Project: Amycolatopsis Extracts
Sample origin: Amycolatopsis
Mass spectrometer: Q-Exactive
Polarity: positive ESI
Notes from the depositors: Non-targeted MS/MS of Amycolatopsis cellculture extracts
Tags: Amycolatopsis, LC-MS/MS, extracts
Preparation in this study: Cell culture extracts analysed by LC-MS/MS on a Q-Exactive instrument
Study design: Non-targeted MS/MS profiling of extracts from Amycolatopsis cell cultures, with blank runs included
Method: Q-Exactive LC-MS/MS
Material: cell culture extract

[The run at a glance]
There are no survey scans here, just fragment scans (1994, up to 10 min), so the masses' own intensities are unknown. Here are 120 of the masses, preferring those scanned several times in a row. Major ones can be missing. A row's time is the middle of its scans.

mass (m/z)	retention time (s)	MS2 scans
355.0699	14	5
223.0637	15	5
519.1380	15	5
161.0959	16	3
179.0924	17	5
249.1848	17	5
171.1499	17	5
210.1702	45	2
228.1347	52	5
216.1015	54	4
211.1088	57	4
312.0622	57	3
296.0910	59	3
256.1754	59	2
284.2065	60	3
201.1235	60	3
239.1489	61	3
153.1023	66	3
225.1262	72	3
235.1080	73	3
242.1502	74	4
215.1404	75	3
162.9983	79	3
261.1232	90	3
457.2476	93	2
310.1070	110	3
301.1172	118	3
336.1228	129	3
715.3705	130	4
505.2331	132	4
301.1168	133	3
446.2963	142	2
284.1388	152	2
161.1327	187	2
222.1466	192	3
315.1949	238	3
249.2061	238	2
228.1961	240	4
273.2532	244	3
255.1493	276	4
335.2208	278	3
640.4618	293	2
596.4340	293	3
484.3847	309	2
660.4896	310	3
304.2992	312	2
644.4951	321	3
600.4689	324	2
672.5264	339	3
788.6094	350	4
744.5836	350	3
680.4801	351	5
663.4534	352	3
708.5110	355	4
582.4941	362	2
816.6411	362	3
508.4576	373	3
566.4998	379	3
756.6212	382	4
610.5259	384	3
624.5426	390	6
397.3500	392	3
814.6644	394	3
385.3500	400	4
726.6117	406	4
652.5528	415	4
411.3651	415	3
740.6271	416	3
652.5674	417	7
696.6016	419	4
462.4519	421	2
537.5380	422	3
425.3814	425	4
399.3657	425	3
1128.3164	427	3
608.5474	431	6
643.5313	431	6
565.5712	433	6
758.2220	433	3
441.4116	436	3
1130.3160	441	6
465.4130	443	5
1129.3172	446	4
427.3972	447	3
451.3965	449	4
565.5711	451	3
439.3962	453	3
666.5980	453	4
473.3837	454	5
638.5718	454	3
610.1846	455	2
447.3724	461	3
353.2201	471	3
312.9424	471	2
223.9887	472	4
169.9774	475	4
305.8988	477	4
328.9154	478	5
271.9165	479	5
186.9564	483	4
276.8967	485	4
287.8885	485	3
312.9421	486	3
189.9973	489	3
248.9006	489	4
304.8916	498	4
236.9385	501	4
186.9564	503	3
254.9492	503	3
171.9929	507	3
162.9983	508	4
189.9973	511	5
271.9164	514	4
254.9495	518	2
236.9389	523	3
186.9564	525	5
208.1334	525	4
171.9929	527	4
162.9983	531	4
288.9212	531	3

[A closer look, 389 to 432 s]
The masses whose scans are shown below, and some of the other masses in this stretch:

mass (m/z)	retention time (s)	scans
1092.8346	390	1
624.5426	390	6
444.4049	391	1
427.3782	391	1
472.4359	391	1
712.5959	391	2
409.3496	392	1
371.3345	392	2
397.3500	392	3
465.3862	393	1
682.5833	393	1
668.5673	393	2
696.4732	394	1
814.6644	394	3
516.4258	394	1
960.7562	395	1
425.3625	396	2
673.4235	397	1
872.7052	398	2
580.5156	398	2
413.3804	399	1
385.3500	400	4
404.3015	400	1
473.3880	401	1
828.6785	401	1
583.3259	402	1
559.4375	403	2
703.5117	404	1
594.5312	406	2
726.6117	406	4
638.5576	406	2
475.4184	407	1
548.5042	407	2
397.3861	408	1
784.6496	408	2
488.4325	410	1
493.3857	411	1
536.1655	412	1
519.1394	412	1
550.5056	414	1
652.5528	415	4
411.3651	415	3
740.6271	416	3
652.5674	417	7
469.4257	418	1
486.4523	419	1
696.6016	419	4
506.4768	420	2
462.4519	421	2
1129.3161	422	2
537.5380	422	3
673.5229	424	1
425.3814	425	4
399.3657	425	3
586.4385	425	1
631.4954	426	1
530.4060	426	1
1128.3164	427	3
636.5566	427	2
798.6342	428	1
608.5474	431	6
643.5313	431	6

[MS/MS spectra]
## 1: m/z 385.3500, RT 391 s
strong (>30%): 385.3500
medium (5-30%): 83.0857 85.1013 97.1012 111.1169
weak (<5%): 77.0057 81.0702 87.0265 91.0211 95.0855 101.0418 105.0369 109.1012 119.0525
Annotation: Ion formula probably C24H49OS+. Confidence 0.73.
Peaks: 77.0057: C2H5OS+; 81.0702: C6H9+; 83.0857: C6H11+; 85.1013: C6H13+; 87.0265: C4H7S+; 91.0211: C3H7OS+; 95.0855: C7H11+; 97.1012: C7H13+; 101.0418: C5H9S+; 105.0369: C4H9OS+; 109.1012: C8H13+; 111.1169: C8H15+; 119.0525: C5H11OS+; 385.3500: precursor

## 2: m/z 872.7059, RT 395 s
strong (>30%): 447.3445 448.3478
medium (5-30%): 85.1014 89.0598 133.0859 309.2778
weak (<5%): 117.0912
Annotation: By mass alone: 89.0598 C4H9O2+, 85.1014 C6H13+.

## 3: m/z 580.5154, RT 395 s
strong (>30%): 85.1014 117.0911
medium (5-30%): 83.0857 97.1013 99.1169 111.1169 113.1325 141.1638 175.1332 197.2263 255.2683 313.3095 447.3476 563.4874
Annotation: C32H70NO7+; most likely C32H66O7 as [M+NH4]+. No structure assigned. Confidence 0.93. Likely class: Organooxygen compounds.
Ranked candidates for C32H66O7 [M+NH4]+: CCCCCCCCCCCCCCOCC(C)OCC(C)OCC(C)OCC(C)OCC(C)OCC(C)O (in silico), p=0.19; something else, p=0.81
Peaks: 83.0857: C6H11+; 85.1014: C6H13+; 97.1013: C7H13+; 99.1169: C7H15+; 111.1169: C8H15+; 113.1325: C8H17+; 117.0911: C6H13O2+; 141.1638: C10H21+; 175.1332: C9H19O3+; 197.2263: C14H29+; 255.2683: C17H35O+; 313.3095: C20H41O2+; 563.4874: C32H67O7+ loss of NH3

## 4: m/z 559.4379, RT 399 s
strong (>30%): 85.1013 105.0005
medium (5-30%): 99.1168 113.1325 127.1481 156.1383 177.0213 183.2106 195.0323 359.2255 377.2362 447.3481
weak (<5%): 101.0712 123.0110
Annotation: By mass alone: 127.1481 C9H19+, 113.1325 C8H17+, 99.1168 C7H15+, 85.1013 C6H13+.

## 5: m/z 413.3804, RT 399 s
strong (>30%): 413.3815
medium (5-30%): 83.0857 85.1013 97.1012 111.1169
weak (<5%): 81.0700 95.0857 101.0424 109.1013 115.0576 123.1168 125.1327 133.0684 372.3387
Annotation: Ion formula probably C26H53OS+. Confidence 0.84.
Peaks: 81.0700: C6H9+; 83.0857: C6H11+; 85.1013: C6H13+; 95.0857: C7H11+; 97.1012: C7H13+; 101.0424: C5H9S+; 109.1013: C8H13+; 111.1169: C8H15+; 115.0576: C6H11S+; 123.1168: C9H15+; 125.1327: C9H17+; 133.0684: C6H13OS+; 413.3815: precursor

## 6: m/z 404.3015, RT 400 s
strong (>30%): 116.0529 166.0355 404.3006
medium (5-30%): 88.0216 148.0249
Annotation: Candidate ion formulas, none certain: C22H46NOS2+, score 0.37.

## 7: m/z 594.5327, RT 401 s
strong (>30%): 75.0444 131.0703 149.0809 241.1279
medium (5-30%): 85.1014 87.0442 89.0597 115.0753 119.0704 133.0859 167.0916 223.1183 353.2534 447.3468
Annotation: By mass alone: 119.0704 C5H11O3+, 89.0597 C4H9O2+, 87.0442 C4H7O2+, 85.1014 C6H13+, 75.0444 C3H7O2+.

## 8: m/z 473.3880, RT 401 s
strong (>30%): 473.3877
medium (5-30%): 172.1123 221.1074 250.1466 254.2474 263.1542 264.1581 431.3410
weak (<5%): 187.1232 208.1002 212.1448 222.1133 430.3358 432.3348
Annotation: Losses from the precursor: C3H6 to 431.3410. By mass alone: 172.1123 C12H14N+.

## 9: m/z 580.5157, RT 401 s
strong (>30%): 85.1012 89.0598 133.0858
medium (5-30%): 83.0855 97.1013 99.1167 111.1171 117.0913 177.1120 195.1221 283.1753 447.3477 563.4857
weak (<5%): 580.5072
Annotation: C32H70NO7+; most likely C32H66O7 as [M+NH4]+. No structure assigned. Confidence 0.98.
Ranked candidates for C32H66O7 [M+NH4]+: CCCCCCCCCCCCCCCCCCCCOCCOCCOCCOCCOCCOCCO (in silico), p=0.10; something else, p=0.90
Peaks: 83.0855: C6H11+; 85.1012: C6H13+; 97.1013: C7H13+; 99.1167: C7H15+; 111.1171: C8H15+; 117.0913: C6H13O2+; 195.1221: C8H19O5+; 283.1753: C12H27O7+; 563.4857: C32H67O7+ loss of NH3

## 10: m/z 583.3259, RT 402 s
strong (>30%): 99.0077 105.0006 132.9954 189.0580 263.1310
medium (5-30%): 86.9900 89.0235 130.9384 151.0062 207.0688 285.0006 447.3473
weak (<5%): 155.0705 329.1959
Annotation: By mass alone: 99.0077 C4H3O3+, 89.0235 C3H5O3+.

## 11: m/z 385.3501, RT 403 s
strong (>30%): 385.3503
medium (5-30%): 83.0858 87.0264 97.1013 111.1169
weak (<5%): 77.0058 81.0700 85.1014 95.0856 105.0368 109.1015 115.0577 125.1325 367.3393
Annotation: Ion formula probably C24H49OS+. Confidence 0.73.
Peaks: 77.0058: C2H5OS+; 81.0700: C6H9+; 83.0858: C6H11+; 85.1014: C6H13+; 87.0264: C4H7S+; 95.0856: C7H11+; 97.1013: C7H13+; 105.0368: C4H9OS+; 109.1015: C8H13+; 111.1169: C8H15+; 115.0577: C6H11S+; 125.1325: C9H17+; 367.3393: C24H47S+ loss of H2O; 385.3503: precursor

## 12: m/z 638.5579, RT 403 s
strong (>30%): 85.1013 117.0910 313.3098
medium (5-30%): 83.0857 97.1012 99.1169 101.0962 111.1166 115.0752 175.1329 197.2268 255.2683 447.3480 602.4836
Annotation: C35H76NO8+; most likely C35H72O8 as [M+NH4]+. No structure assigned. Confidence 0.82.
Ranked candidates for C35H72O8 [M+NH4]+: CCCCCCCCCCCCCCOCC(C)OCC(C)OCC(C)OCC(C)OCC(C)OCC(C)OCC(C)O (in silico), p=0.18; something else, p=0.82
Peaks: 83.0857: C6H11+; 85.1013: C6H13+; 97.1012: C7H13+; 99.1169: C7H15+; 101.0962: C6H13O+; 111.1166: C8H15+; 115.0752: C6H11O2+; 117.0910: C6H13O2+; 175.1329: C9H19O3+; 197.2268: C14H29+; 255.2683: C17H35O+; 313.3098: C20H41O2+

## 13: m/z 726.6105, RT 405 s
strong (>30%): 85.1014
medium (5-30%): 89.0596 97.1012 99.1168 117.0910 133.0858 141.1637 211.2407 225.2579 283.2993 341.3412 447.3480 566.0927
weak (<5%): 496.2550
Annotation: C39H84NO10+; most likely C39H80O10 as [M+NH4]+. No structure assigned. A better scan would help confirm this. Confidence 0.81.
Peaks: 85.1014: C6H13+; 97.1012: C7H13+; 99.1168: C7H15+; 117.0910: C6H13O2+; 141.1637: C10H21+; 225.2579: C16H33+; 283.2993: C19H39O+; 341.3412: C22H45O2+

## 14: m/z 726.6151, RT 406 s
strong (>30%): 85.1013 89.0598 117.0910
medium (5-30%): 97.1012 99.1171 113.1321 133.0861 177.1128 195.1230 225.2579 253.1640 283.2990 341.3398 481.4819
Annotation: By mass alone: 113.1321 C8H17+, 99.1171 C7H15+, 97.1012 C7H13+, 89.0598 C4H9O2+, 85.1013 C6H13+.

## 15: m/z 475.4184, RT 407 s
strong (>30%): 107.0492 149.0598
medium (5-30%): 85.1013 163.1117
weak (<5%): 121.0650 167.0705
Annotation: [M+H]+ of C31H54O3; a weak lead is octadecyl 3-(3-tert-butyl-4-hydroxyphenyl)propanoate, CCCCCCCCCCCCCCCCCCOC(=O)CCc1ccc(O)c(C(C)(C)C)c1 or something close to it. Confidence 0.52.
Ranked candidates for C31H54O3 [M+H]+: octadecyl 3-(3-tert-butyl-4-hydroxyphenyl)propanoate, CCCCCCCCCCCCCCCCCCOC(=O)CCc1ccc(O)c(C(C)(C)C)c1, p=0.41; tetradecyl 3-(3,5-ditert-butyl-4-hydroxyphenyl)propanoate, CCCCCCCCCCCCCCOC(=O)CCc1cc(C(C)(C)C)c(O)c(C(C)(C)C)c1, p=0.04; something else, p=0.55
Peaks: 85.1013: C6H13+; 107.0492: C7H7O+; 149.0598: C9H9O2+; 163.1117: C11H15O+; 167.0705: C9H11O3+

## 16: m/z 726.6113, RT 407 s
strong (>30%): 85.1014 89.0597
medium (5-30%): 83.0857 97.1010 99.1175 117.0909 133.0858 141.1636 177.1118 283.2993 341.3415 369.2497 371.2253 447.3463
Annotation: By mass alone: 141.1636 C10H21+, 99.1175 C7H15+, 97.1010 C7H13+, 89.0597 C4H9O2+, 85.1014 C6H13+, 83.0857 C6H11+.

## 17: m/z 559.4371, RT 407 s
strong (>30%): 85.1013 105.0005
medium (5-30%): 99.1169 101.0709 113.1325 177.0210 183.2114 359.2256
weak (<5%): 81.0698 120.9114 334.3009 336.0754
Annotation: By mass alone: 113.1325 C8H17+, 101.0709 C4H9N2O+, 99.1169 C7H15+, 85.1013 C6H13+.

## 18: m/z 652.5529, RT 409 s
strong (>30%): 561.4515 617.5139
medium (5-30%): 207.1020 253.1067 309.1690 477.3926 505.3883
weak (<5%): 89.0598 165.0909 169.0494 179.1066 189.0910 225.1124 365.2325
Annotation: C39H74NO6+; most likely C39H70O6 as [M+NH4]+. No structure assigned. Confidence 0.77.
Peaks: 165.0909: C10H13O2+; 207.1020: C12H15O3+; 253.1067: C13H17O5+; 309.1690: C17H25O5+; 477.3926: C30H53O4+ loss of C9H21NO2; 617.5139: C39H69O5+ loss of H2O + NH3

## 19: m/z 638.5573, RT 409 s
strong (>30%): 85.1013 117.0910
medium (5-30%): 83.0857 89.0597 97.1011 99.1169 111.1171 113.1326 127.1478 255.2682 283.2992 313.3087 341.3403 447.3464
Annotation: C35H76NO8+; most likely C35H72O8 as [M+NH4]+. No structure assigned. Confidence 0.82.
Ranked candidates for C35H72O8 [M+NH4]+: CCCCCCCCCCCCCCOCC(C)OCC(C)OCC(C)OCC(C)OCC(C)OCC(C)OCC(C)O (in silico), p=0.18; something else, p=0.82
Peaks: 83.0857: C6H11+; 85.1013: C6H13+; 97.1011: C7H13+; 99.1169: C7H15+; 111.1171: C8H15+; 113.1326: C8H17+; 117.0910: C6H13O2+; 127.1478: C9H19+; 255.2682: C17H35O+; 283.2992: C19H39O+; 313.3087: C20H41O2+; 341.3403: C22H45O2+

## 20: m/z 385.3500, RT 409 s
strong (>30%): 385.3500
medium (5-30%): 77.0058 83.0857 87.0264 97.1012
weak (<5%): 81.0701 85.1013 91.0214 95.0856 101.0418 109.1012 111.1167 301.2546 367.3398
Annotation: Ion formula probably C24H49OS+. Confidence 0.73.
Peaks: 77.0058: C2H5OS+; 81.0701: C6H9+; 83.0857: C6H11+; 85.1013: C6H13+; 87.0264: C4H7S+; 91.0214: C3H7OS+; 95.0856: C7H11+; 97.1012: C7H13+; 101.0418: C5H9S+; 109.1012: C8H13+; 111.1167: C8H15+; 301.2546: C18H37OS+ loss of C6H12; 367.3398: C24H47S+ loss of H2O; 385.3500: precursor

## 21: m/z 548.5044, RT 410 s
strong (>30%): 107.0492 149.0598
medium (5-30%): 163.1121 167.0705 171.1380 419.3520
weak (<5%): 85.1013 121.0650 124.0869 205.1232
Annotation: [M+NH4]+ of C35H62O3; a weak lead is Irganox 1076, CCCCCCCCCCCCCCCCCCOC(=O)CCc1cc(C(C)(C)C)c(O)c(C(C)(C)C)c1 or something close to it. Confidence 0.67.
Peaks: 107.0492: C7H7O+; 149.0598: C9H9O2+; 163.1121: C11H15O+; 167.0705: C9H11O3+; 171.1380: C10H19O2+; 419.3520: C27H47O3+ loss of C8H19N

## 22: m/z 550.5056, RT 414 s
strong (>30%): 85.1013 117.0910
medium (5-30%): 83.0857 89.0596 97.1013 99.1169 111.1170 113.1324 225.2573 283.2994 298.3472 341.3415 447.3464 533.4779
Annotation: C31H68NO6+; most likely C31H64O6 as [M+NH4]+. No structure assigned. Confidence 0.94. Likely class: Organooxygen compounds.
Ranked candidates for C31H64O6 [M+NH4]+: CCCCCCCCCCCCCCCCOCC(C)OCC(C)OCC(C)OCC(C)OCC(C)O (in silico), p=0.19; something else, p=0.81
Peaks: 83.0857: C6H11+; 85.1013: C6H13+; 97.1013: C7H13+; 99.1169: C7H15+; 111.1170: C8H15+; 113.1324: C8H17+; 117.0910: C6H13O2+; 225.2573: C16H33+; 283.2994: C19H39O+; 298.3472: C20H44N+; 533.4779: C31H65O6+ loss of NH3

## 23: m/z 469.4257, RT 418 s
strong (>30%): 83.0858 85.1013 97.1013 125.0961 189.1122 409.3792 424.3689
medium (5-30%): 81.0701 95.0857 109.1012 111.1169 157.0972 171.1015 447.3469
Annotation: Ion formula probably C29H57O4+. Confidence 0.58.
Ranked candidates for C29H56O4 [M+H]+: didecyl nonanedioate, CCCCCCCCCCOC(=O)CCCCCCCC(=O)OCCCCCCCCCC, p=0.14; something else, p=0.86
Peaks: 81.0701: C6H9+; 83.0858: C6H11+; 85.1013: C6H13+; 95.0857: C7H11+; 97.1013: C7H13+; 109.1012: C8H13+; 111.1169: C8H15+; 125.0961: C8H13O+; 171.1015: C9H15O3+; 189.1122: C9H17O4+

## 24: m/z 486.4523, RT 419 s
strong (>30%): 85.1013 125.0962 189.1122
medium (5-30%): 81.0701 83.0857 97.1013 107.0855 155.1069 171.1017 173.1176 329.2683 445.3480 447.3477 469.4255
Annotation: C29H60NO4+; most likely C29H56O4 as [M+NH4]+. No structure assigned. Confidence 0.99.
Ranked candidates for C29H56O4 [M+NH4]+: bis(8-methylnonyl) nonanedioate, CC(C)CCCCCCCOC(=O)CCCCCCCC(=O)OCCCCCCCC(C)C, p=0.18; bis(3,7-dimethyloctyl) nonanedioate, CC(C)CCCC(C)CCOC(=O)CCCCCCCC(=O)OCCC(C)CCCC(C)C, p=0.08; didecyl nonanedioate, CCCCCCCCCCOC(=O)CCCCCCCC(=O)OCCCCCCCCCC, p=0.04; something else, p=0.70
Peaks: 81.0701: C6H9+; 83.0857: C6H11+; 85.1013: C6H13+; 97.1013: C7H13+; 107.0855: C8H11+; 125.0962: C8H13O+; 155.1069: C9H15O2+; 171.1017: C9H15O3+; 173.1176: C9H17O3+; 189.1122: C9H17O4+; 329.2683: C19H37O4+ loss of C10H23N; 469.4255: C29H57O4+ loss of NH3

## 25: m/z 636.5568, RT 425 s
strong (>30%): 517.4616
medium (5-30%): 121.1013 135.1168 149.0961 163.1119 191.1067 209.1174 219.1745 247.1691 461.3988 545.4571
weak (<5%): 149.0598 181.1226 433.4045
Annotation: C39H74NO5+; most likely C39H70O5 as [M+NH4]+. No structure assigned. Confidence 0.92.
Peaks: 121.1013: C9H13+; 135.1168: C10H15+; 149.0598: C9H9O2+; 149.0961: C10H13O+; 163.1119: C11H15O+; 181.1226: C11H17O2+; 191.1067: C12H15O2+; 209.1174: C12H17O3+; 219.1745: C15H23O+; 247.1691: C16H23O2+; 433.4045: C29H53O2+; 461.3988: C30H53O3+ loss of C9H21NO2; 517.4616: C34H61O3+ loss of C5H13NO2

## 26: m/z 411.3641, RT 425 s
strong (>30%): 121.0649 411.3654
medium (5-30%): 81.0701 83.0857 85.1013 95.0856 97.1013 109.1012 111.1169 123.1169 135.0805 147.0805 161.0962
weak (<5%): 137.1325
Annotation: Ion formula C29H47O+; adduct and structure open. Confidence 1.00.
Ranked candidates for C29H46O [M+H]+: stigmast-1,4-dien-3-one, CCC(CCC(C)C1CCC2C3CCC4=CC(=O)C=CC4(C)C3CCC12C)C(C)C, p=0.40; 5DFB5B8A-B23B-476A-A16D-E3081D5A7195, CCC(CCC(C)C1CCC2C3CCC4=CC=CC(=O)C4(C)C3CCC12C)C(C)C, p=0.04; something else, p=0.56
Peaks: 81.0701: C6H9+; 83.0857: C6H11+; 85.1013: C6H13+; 95.0856: C7H11+; 97.1013: C7H13+; 109.1012: C8H13+; 111.1169: C8H15+; 121.0649: C8H9O+; 123.1169: C9H15+; 135.0805: C9H11O+; 137.1325: C10H17+; 147.0805: C10H11O+; 161.0962: C11H13O+; 411.3654: precursor

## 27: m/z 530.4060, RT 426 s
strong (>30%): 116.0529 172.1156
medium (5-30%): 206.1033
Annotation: Ion formula probably C30H60NO2S2+. Confidence 0.76.
Peaks: 116.0529: C5H10NS+; 172.1156: C9H18NS+; 206.1033: C9H20NS2+

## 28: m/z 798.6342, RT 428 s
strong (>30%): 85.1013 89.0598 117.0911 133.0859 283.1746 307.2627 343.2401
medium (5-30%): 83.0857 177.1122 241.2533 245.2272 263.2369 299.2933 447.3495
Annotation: By mass alone: 89.0598 C4H9O2+, 85.1013 C6H13+, 83.0857 C6H11+.

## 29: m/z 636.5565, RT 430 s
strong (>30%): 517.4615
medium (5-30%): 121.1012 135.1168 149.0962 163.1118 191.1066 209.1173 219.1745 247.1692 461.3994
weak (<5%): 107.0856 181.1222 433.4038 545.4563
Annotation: C39H74NO5+; most likely C39H70O5 as [M+NH4]+. No structure assigned. Confidence 0.92.
Peaks: 121.1012: C9H13+; 135.1168: C10H15+; 149.0962: C10H13O+; 163.1118: C11H15O+; 191.1066: C12H15O2+; 209.1173: C12H17O3+; 219.1745: C15H23O+; 247.1692: C16H23O2+; 433.4038: C29H53O2+; 461.3994: C30H53O3+ loss of C9H21NO2; 517.4615: C34H61O3+ loss of C5H13NO2

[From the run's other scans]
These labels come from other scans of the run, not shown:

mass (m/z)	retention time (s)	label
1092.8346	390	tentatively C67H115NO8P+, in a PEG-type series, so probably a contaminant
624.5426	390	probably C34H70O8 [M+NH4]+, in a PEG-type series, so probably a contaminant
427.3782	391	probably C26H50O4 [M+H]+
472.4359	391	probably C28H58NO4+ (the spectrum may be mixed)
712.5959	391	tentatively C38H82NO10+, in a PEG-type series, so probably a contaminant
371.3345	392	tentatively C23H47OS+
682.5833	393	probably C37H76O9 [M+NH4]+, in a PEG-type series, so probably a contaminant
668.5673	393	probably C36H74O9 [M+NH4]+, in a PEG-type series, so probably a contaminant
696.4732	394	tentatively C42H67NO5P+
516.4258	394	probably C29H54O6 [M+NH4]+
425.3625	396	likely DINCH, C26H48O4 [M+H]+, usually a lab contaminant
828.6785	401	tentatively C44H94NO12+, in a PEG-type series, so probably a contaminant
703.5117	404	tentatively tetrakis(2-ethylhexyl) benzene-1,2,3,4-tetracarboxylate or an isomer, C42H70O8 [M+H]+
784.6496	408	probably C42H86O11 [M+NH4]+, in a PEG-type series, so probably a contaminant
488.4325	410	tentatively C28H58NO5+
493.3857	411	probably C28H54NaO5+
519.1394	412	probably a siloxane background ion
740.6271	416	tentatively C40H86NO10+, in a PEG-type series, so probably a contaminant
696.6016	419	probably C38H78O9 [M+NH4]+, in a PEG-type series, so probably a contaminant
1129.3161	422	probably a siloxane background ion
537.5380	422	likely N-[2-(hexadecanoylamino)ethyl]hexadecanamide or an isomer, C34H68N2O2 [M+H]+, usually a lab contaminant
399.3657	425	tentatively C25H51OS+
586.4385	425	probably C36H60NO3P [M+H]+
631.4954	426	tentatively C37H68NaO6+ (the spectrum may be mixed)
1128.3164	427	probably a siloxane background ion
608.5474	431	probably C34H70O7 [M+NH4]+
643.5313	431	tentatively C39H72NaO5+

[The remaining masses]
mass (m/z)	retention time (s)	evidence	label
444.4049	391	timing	probably [M+NH4]+ of the molecule that gives 427.3782 (C26H50O4)
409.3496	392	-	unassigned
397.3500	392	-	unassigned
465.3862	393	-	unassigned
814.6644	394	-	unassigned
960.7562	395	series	likely a PEG-type polymer or detergent, one of a series 44.026 Da apart in neutral mass
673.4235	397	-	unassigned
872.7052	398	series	likely a PEG-type polymer or detergent, one of a series 44.026 Da apart in neutral mass
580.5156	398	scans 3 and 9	probably C32H66O7 [M+NH4]+, in a PEG-type series, so probably a contaminant
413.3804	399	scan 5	tentatively C26H53OS+
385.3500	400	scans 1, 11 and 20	tentatively C24H49OS+
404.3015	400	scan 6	unassigned
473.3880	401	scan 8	unassigned
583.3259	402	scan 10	unassigned
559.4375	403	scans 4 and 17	unassigned
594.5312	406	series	likely a PEG-type polymer or detergent, one of a series 44.026 Da apart in neutral mass
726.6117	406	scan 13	probably C39H80O10 [M+NH4]+, in a PEG-type series, so probably a contaminant
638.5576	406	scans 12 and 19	probably C35H72O8 [M+NH4]+, in a PEG-type series, so probably a contaminant
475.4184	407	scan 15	tentatively octadecyl 3-(3-tert-butyl-4-hydroxyphenyl)propanoate or an isomer, C31H54O3 [M+H]+, usually a lab contaminant
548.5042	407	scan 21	tentatively Irganox 1076 or an isomer, C35H62O3 [M+NH4]+, usually a lab contaminant
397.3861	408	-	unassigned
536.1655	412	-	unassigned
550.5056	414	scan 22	probably C31H64O6 [M+NH4]+, in a PEG-type series, so probably a contaminant
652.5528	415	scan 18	probably C39H70O6 [M+NH4]+
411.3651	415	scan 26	C29H47O+
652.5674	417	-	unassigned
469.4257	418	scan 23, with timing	probably [M+H]+ of the molecule that gives 486.4523 (C29H56O4)
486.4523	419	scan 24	probably C29H56O4 [M+NH4]+
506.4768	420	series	likely a PEG-type polymer or detergent, one of a series 44.026 Da apart in neutral mass
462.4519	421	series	likely a PEG-type polymer or detergent, one of a series 44.026 Da apart in neutral mass
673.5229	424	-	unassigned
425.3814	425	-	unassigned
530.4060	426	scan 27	tentatively C30H60NO2S2+
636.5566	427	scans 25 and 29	probably C39H70O5 [M+NH4]+
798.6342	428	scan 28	unassigned

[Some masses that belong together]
- At 391 s, 2 masses probably come from one molecule, C26H50O4: 427.3782 [M+H]+ and 444.4049 [M+NH4]+.
- At 419 s, 2 masses probably come from one molecule, C29H56O4: 486.4523 [M+NH4]+ and 469.4257 [M+H]+.